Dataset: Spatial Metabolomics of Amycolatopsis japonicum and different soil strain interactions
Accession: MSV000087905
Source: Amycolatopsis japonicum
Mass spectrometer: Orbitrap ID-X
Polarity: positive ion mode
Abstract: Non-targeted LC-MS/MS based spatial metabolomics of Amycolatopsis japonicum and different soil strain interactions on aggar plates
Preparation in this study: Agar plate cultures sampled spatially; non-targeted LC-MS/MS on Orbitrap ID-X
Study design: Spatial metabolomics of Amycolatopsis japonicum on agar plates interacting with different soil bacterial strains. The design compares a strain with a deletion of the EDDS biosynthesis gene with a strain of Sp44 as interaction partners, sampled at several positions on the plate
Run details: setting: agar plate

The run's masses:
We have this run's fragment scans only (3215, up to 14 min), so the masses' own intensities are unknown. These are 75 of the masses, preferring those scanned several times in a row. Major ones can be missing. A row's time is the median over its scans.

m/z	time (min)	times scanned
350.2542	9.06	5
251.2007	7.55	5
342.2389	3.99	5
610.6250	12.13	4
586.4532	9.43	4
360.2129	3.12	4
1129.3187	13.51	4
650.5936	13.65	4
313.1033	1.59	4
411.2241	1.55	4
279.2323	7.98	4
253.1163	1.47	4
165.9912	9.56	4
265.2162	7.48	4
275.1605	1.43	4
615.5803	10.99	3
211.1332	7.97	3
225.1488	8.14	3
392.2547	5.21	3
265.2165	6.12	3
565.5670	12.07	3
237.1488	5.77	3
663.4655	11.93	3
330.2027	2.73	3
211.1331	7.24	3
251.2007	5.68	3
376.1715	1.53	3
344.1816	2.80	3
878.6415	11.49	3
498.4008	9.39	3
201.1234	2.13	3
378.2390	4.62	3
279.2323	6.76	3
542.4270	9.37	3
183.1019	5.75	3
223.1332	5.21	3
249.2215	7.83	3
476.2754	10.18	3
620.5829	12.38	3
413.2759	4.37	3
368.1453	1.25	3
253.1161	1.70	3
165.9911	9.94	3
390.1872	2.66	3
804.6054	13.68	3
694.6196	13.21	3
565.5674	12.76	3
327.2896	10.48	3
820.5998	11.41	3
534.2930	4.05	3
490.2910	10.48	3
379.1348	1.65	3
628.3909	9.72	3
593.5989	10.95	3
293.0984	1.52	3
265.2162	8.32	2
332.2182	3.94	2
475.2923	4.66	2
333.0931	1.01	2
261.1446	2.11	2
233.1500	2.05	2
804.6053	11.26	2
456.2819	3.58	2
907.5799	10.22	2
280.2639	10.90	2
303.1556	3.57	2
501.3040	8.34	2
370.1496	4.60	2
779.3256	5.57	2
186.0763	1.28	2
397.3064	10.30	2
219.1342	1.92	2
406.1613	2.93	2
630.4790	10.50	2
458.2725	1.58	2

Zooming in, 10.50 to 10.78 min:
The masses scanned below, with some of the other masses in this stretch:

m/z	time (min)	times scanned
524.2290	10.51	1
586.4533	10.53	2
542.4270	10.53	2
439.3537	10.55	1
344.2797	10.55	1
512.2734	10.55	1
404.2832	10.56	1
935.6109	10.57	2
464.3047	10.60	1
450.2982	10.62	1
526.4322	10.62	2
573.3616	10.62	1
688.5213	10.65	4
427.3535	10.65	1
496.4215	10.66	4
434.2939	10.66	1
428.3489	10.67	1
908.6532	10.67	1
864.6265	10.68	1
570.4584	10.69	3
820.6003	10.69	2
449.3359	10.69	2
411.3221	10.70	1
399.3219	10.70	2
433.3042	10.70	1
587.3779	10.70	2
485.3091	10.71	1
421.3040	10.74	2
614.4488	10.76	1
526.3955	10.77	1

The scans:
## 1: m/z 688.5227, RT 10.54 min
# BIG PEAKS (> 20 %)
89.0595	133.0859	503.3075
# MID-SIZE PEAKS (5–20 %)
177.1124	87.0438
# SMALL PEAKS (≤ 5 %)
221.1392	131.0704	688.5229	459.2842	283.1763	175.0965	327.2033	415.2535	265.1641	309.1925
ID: Level 3: related to the [M+NH4]+ ion of Polidocanol, CCCCCCCCCCCCOCCOCCOCCOCCOCCOCCOCCOCCOCCO, with +C4H8O2 (+88.0524 Da). 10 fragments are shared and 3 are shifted. Formula C34H70O12, [M+NH4]+. The formula is firmer than the structure.
Annotated peaks: 87.0438: C4H7O2+; 89.0595: C4H9O2+; 131.0704: C6H11O3+; 133.0859: C6H13O3+; 175.0965: C8H15O4+; 177.1124: C8H17O4+; 221.1392: C10H21O5+; 265.1641: C12H25O6+; 415.2535: C18H39O10+; 503.3075: C22H47O12+ (loss of C12H27N); 688.5229: precursor

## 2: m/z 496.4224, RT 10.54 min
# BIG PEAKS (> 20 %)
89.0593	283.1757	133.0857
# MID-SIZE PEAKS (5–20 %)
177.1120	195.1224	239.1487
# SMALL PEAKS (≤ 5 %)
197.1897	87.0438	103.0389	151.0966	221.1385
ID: Likely formula C26H54O7 ([M+NH4]+, ion C26H58NO7+). Likely class: Organooxygen compounds.
Annotated peaks: 195.1224: C8H19O5+; 197.1897: C13H25O+; 239.1487: C10H23O6+; 283.1757: C12H27O7+

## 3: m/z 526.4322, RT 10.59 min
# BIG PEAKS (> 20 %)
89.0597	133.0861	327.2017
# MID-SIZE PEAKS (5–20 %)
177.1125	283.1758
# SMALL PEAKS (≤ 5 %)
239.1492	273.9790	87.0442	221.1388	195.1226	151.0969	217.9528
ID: Likely formula C27H56O8 ([M+NH4]+, ion C27H60NO8+). Likely class: Organooxygen compounds.
Structure candidates for C27H56O8 [M+NH4]+, most likely first: CCCCCCCCCCCCCOCCOCCOCCOCCOCCOCCOCCO 19%; CCCCCCCCCCCC(C)OCCOCCOCCOCCOCCOCCOCCO (in silico) 10%; something else 71%
Annotated peaks: 239.1492: C10H23O6+; 283.1758: C12H27O7+; 327.2017: C14H31O8+ (loss of C13H29N)

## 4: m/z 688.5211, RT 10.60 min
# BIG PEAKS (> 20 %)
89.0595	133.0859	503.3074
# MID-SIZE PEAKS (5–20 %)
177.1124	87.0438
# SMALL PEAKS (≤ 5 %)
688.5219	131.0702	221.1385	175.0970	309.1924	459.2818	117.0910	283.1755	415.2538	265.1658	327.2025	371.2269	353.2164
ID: Level 3: related to the [M+NH4]+ ion of Polidocanol, CCCCCCCCCCCCOCCOCCOCCOCCOCCOCCOCCOCCOCCO, with +C4H8O2 (+88.0524 Da). (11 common, 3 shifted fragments) So [M+NH4]+ of C34H70O12. Treat the relationship as a lead only.
Annotated peaks: 87.0438: C4H7O2+; 89.0595: C4H9O2+; 117.0910: C6H13O2+; 131.0702: C6H11O3+; 133.0859: C6H13O3+; 175.0970: C8H15O4+; 177.1124: C8H17O4+; 221.1385: C10H21O5+; 283.1755: C12H27O7+; 327.2025: C14H31O8+; 353.2164: C16H33O8+; 371.2269: C16H35O9+; 415.2538: C18H39O10+; 503.3074: C22H47O12+ (loss of C12H27N); 688.5219: precursor

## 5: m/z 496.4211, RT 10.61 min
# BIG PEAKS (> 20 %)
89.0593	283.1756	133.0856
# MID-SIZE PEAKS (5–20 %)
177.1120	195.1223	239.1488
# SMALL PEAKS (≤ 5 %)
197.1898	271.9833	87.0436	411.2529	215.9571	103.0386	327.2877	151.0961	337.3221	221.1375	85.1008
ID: Likely formula C26H54O7 ([M+NH4]+, ion C26H58NO7+). Likely class: Organooxygen compounds.
Annotated peaks: 195.1223: C8H19O5+; 197.1898: C13H25O+; 239.1488: C10H23O6+; 283.1756: C12H27O7+

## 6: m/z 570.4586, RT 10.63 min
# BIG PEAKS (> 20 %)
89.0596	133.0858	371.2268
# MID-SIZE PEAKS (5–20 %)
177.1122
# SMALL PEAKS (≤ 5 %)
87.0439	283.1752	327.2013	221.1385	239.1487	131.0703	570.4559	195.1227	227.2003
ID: Likely formula C29H60O9 ([M+NH4]+, ion C29H64NO9+). Likely class: Organooxygen compounds.
Structure candidates for C29H60O9 [M+NH4]+, most likely first: CCCCCCCCCCCC(C)OCCOCCOCCOCCOCCOCCOCCOCCO 26%; CCCCCCCCCCCCCOCCOCCOCCOCCOCCOCCOCCOCCO 14%; CCCCCCCCCCC(CC)OCCOCCOCCOCCOCCOCCOCCOCCO (in silico) 4%; CCCCCCC(CCCCCC)OCCOCCOCCOCCOCCOCCOCCOCCO (in silico) 3%; something else 53%
Annotated peaks: 87.0439: C4H7O2+; 89.0596: C4H9O2+; 133.0858: C6H13O3+; 177.1122: C8H17O4+; 283.1752: C12H27O7+; 371.2268: C16H35O9+ (loss of C13H29N); 570.4559: precursor

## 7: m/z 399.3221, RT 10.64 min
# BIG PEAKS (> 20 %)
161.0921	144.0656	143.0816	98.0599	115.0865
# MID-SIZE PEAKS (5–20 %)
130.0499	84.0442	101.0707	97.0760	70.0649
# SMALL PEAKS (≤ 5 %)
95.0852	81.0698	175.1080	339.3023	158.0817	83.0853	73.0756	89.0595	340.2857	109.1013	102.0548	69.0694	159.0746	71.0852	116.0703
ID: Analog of Lys-C16:0 (CCCCCCCCCCCCCCCC(=O)NC(CCCCN)C(=O)O); mass difference +13.9793, +O -H2. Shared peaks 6, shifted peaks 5. Ion C22H43N2O4+, neutral C22H42N2O4. The link is tentative.
Annotated peaks: 69.0694: C5H9+; 71.0852: C5H11+; 81.0698: C6H9+; 83.0853: C6H11+; 95.0852: C7H11+; 98.0599: C5H8NO+; 109.1013: C8H13+; 115.0865: C5H11N2O+; 116.0703: C5H10NO2+; 143.0816: C6H11N2O2+; 144.0656: C6H10NO3+; 161.0921: C6H13N2O3+

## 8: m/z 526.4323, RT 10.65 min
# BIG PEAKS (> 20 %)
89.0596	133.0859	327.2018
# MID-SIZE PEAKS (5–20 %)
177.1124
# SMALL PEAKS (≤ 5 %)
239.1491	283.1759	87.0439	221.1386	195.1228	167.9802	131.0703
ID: Likely formula C27H56O8 ([M+NH4]+, ion C27H60NO8+). Likely class: Organooxygen compounds.
Structure candidates for C27H56O8 [M+NH4]+, most likely first: CCCCCCCCCCCCCOCCOCCOCCOCCOCCOCCOCCO 19%; CCCCCCCCCCCC(C)OCCOCCOCCOCCOCCOCCOCCO (in silico) 10%; something else 71%
Annotated peaks: 239.1491: C10H23O6+; 283.1759: C12H27O7+; 327.2018: C14H31O8+ (loss of C13H29N)

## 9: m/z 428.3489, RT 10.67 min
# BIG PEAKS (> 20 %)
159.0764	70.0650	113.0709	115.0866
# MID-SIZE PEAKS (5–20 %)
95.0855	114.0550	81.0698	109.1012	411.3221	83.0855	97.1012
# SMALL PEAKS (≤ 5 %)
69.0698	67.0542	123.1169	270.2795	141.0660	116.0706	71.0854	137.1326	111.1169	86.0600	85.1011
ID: Likely formula C23H45N3O4 ([M+H]+, ion C23H46N3O4+). Likely class: Carboxylic acids and derivatives.
Annotated peaks: 70.0650: C4H8N+; 81.0698: C6H9+; 83.0855: C6H11+; 95.0855: C7H11+; 97.1012: C7H13+; 109.1012: C8H13+; 113.0709: C5H9N2O+; 114.0550: C5H8NO2+; 115.0866: C5H11N2O+; 159.0764: C6H11N2O3+; 411.3221: C23H43N2O4+ (loss of NH3)

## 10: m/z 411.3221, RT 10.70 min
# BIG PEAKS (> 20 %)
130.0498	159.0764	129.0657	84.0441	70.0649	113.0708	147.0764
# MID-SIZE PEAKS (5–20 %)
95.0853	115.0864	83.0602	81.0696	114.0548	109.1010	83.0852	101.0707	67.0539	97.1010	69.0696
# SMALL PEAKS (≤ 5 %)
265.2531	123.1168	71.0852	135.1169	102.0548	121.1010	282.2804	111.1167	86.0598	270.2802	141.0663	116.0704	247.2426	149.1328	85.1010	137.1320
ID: Appears at about the same time as scan 9, and the two masses fit one molecule, C23H45N3O4, as [M+H]+ there and [M+H-NH3]+ here. That would make the ion C23H43N2O4+.
Annotated peaks: 67.0539: C5H7+; 69.0696: C5H9+; 70.0649: C4H8N+; 81.0696: C6H9+; 83.0602: C4H7N2+; 83.0852: C6H11+; 84.0441: C4H6NO+; 95.0853: C7H11+; 97.1010: C7H13+; 101.0707: C4H9N2O+; 109.1010: C8H13+; 113.0708: C5H9N2O+; 114.0548: C5H8NO2+; 115.0864: C5H11N2O+; 129.0657: C5H9N2O2+; 130.0498: C5H8NO3+; 147.0764: C5H11N2O3+; 159.0764: C6H11N2O3+; 265.2531: C18H33O+ (loss of C5H10N2O3)

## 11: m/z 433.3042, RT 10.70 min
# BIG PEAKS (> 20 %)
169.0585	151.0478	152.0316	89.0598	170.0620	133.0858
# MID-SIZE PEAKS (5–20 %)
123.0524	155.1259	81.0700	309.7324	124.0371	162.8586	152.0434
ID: Probably FA 18:1 amide of glutamine, C23H42N2O4, as [M+Na]+.
Annotated peaks: 81.0700: C6H9+; 123.0524: C4H8N2NaO+; 124.0371: C4H7NNaO2+; 151.0478: C5H8N2NaO2+; 152.0316: C5H7NNaO3+; 169.0585: C5H10N2NaO3+

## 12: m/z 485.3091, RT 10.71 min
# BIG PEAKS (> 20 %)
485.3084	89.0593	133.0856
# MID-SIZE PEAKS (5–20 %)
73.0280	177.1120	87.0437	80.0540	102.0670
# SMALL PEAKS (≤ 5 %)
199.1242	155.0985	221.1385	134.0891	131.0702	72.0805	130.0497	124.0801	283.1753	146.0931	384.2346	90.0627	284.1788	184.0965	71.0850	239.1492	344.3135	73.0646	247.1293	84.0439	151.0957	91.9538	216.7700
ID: Fragments with one fitting formula: 133.0856 C6H13O3+, 89.0593 C4H9O2+, 87.0437 C4H7O2+, 73.0280 C3H5O2+. Commonly read as 133.0856 (polyethylene glycol unit), 89.0593 (polyethylene glycol unit), though other structures fit.

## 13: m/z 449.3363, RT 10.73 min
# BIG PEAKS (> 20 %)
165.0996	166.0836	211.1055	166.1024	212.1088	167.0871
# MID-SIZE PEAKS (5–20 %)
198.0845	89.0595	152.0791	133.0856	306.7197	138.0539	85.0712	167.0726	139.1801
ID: Likely formula C24H46N2O4 ([M+Na]+, ion C24H46N2NaO4+). Another ion of the same compound would help confirm this.
Annotated peaks: 165.0996: C7H14N2NaO+; 166.0836: C7H13NNaO2+; 211.1055: C8H16N2NaO3+

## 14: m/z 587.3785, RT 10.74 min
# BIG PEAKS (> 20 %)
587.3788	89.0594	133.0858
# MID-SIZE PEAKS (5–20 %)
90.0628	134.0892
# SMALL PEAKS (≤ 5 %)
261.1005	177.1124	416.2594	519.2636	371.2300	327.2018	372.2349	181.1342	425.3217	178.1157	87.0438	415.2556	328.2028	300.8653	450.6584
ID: Fragments with one fitting formula: 133.0858 C6H13O3+, 89.0594 C4H9O2+, 87.0438 C4H7O2+. Commonly read as 133.0858 (polyethylene glycol unit), 89.0594 (polyethylene glycol unit), though other structures fit.

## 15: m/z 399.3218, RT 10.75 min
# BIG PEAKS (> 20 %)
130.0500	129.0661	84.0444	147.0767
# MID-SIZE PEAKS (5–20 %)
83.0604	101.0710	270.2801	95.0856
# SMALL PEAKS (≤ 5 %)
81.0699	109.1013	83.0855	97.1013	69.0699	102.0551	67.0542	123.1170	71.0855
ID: Likely formula C22H42N2O4 ([M+H]+, ion C22H43N2O4+). Likely class: Carboxylic acids and derivatives.
Structure candidates for C22H42N2O4 [M+H]+, most likely first: 5-amino-2-(heptadecanoylamino)-5-oxopentanoic acid, CCCCCCCCCCCCCCCCC(=O)NC(CCC(N)=O)C(=O)O (in silico) 12%; something else 88%
Annotated peaks: 81.0699: C6H9+; 83.0604: C4H7N2+; 84.0444: C4H6NO+; 95.0856: C7H11+; 101.0710: C4H9N2O+; 129.0661: C5H9N2O2+; 130.0500: C5H8NO3+; 147.0767: C5H11N2O3+; 270.2801: C17H36NO+ (loss of C5H7NO3)

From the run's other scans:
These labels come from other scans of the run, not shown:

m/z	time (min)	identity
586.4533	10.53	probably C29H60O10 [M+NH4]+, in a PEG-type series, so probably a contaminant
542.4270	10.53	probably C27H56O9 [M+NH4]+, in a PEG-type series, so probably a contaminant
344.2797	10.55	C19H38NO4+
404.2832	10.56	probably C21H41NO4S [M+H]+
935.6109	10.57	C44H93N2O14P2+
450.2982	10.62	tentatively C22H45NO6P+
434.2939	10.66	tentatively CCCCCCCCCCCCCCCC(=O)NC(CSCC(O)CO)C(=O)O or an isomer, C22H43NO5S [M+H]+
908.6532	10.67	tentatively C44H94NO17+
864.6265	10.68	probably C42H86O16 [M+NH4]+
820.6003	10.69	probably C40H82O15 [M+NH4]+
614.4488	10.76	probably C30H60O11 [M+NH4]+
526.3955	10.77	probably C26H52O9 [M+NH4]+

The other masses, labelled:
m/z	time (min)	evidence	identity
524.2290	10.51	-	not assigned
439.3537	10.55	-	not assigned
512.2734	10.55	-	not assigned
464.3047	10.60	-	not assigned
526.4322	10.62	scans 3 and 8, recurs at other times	probably C27H56O8 [M+NH4]+ (perhaps background, or a peak's tail)
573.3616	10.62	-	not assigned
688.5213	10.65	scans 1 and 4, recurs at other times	probably C34H70O12 [M+NH4]+ (perhaps background, or a peak's tail)
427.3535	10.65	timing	probably [M+H]+ of the molecule that gives 449.3359 (C24H46N2O4)
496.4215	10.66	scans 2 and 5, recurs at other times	probably C26H54O7 [M+NH4]+ (perhaps background, or a peak's tail)
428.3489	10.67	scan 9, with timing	probably [M+NH4]+ of the molecule that gives 433.3042 (likely FA 18:1 amide of glutamine)
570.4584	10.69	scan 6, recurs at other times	probably C29H60O9 [M+NH4]+ (perhaps background, or a peak's tail)
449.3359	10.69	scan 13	probably C24H46N2O4 [M+Na]+
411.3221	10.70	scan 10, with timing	probably [M+H]+ of the molecule that gives 433.3042 (likely FA 18:1 amide of glutamine)
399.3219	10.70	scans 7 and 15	probably C22H42N2O4 [M+H]+
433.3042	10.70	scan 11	likely FA 18:1 amide of glutamine, C23H42N2O4 [M+Na]+
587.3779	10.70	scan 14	not assigned
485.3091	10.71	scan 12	not assigned
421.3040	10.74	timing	probably [M+Na]+ of the molecule that gives 399.3219 (C22H42N2O4)

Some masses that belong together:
- At 10.69 min, 2 masses probably come from one molecule, C24H46N2O4: 449.3359 [M+Na]+ and 427.3535 [M+H]+.
- At 10.70 min, 2 masses probably come from one molecule, C22H42N2O4: 399.3219 [M+H]+ and 421.3040 [M+Na]+.
- At 10.70 min, 3 masses probably come from one molecule, likely FA 18:1 amide of glutamine (C23H42N2O4): 433.3042 [M+Na]+, 411.3221 [M+H]+ and 428.3489 [M+NH4]+.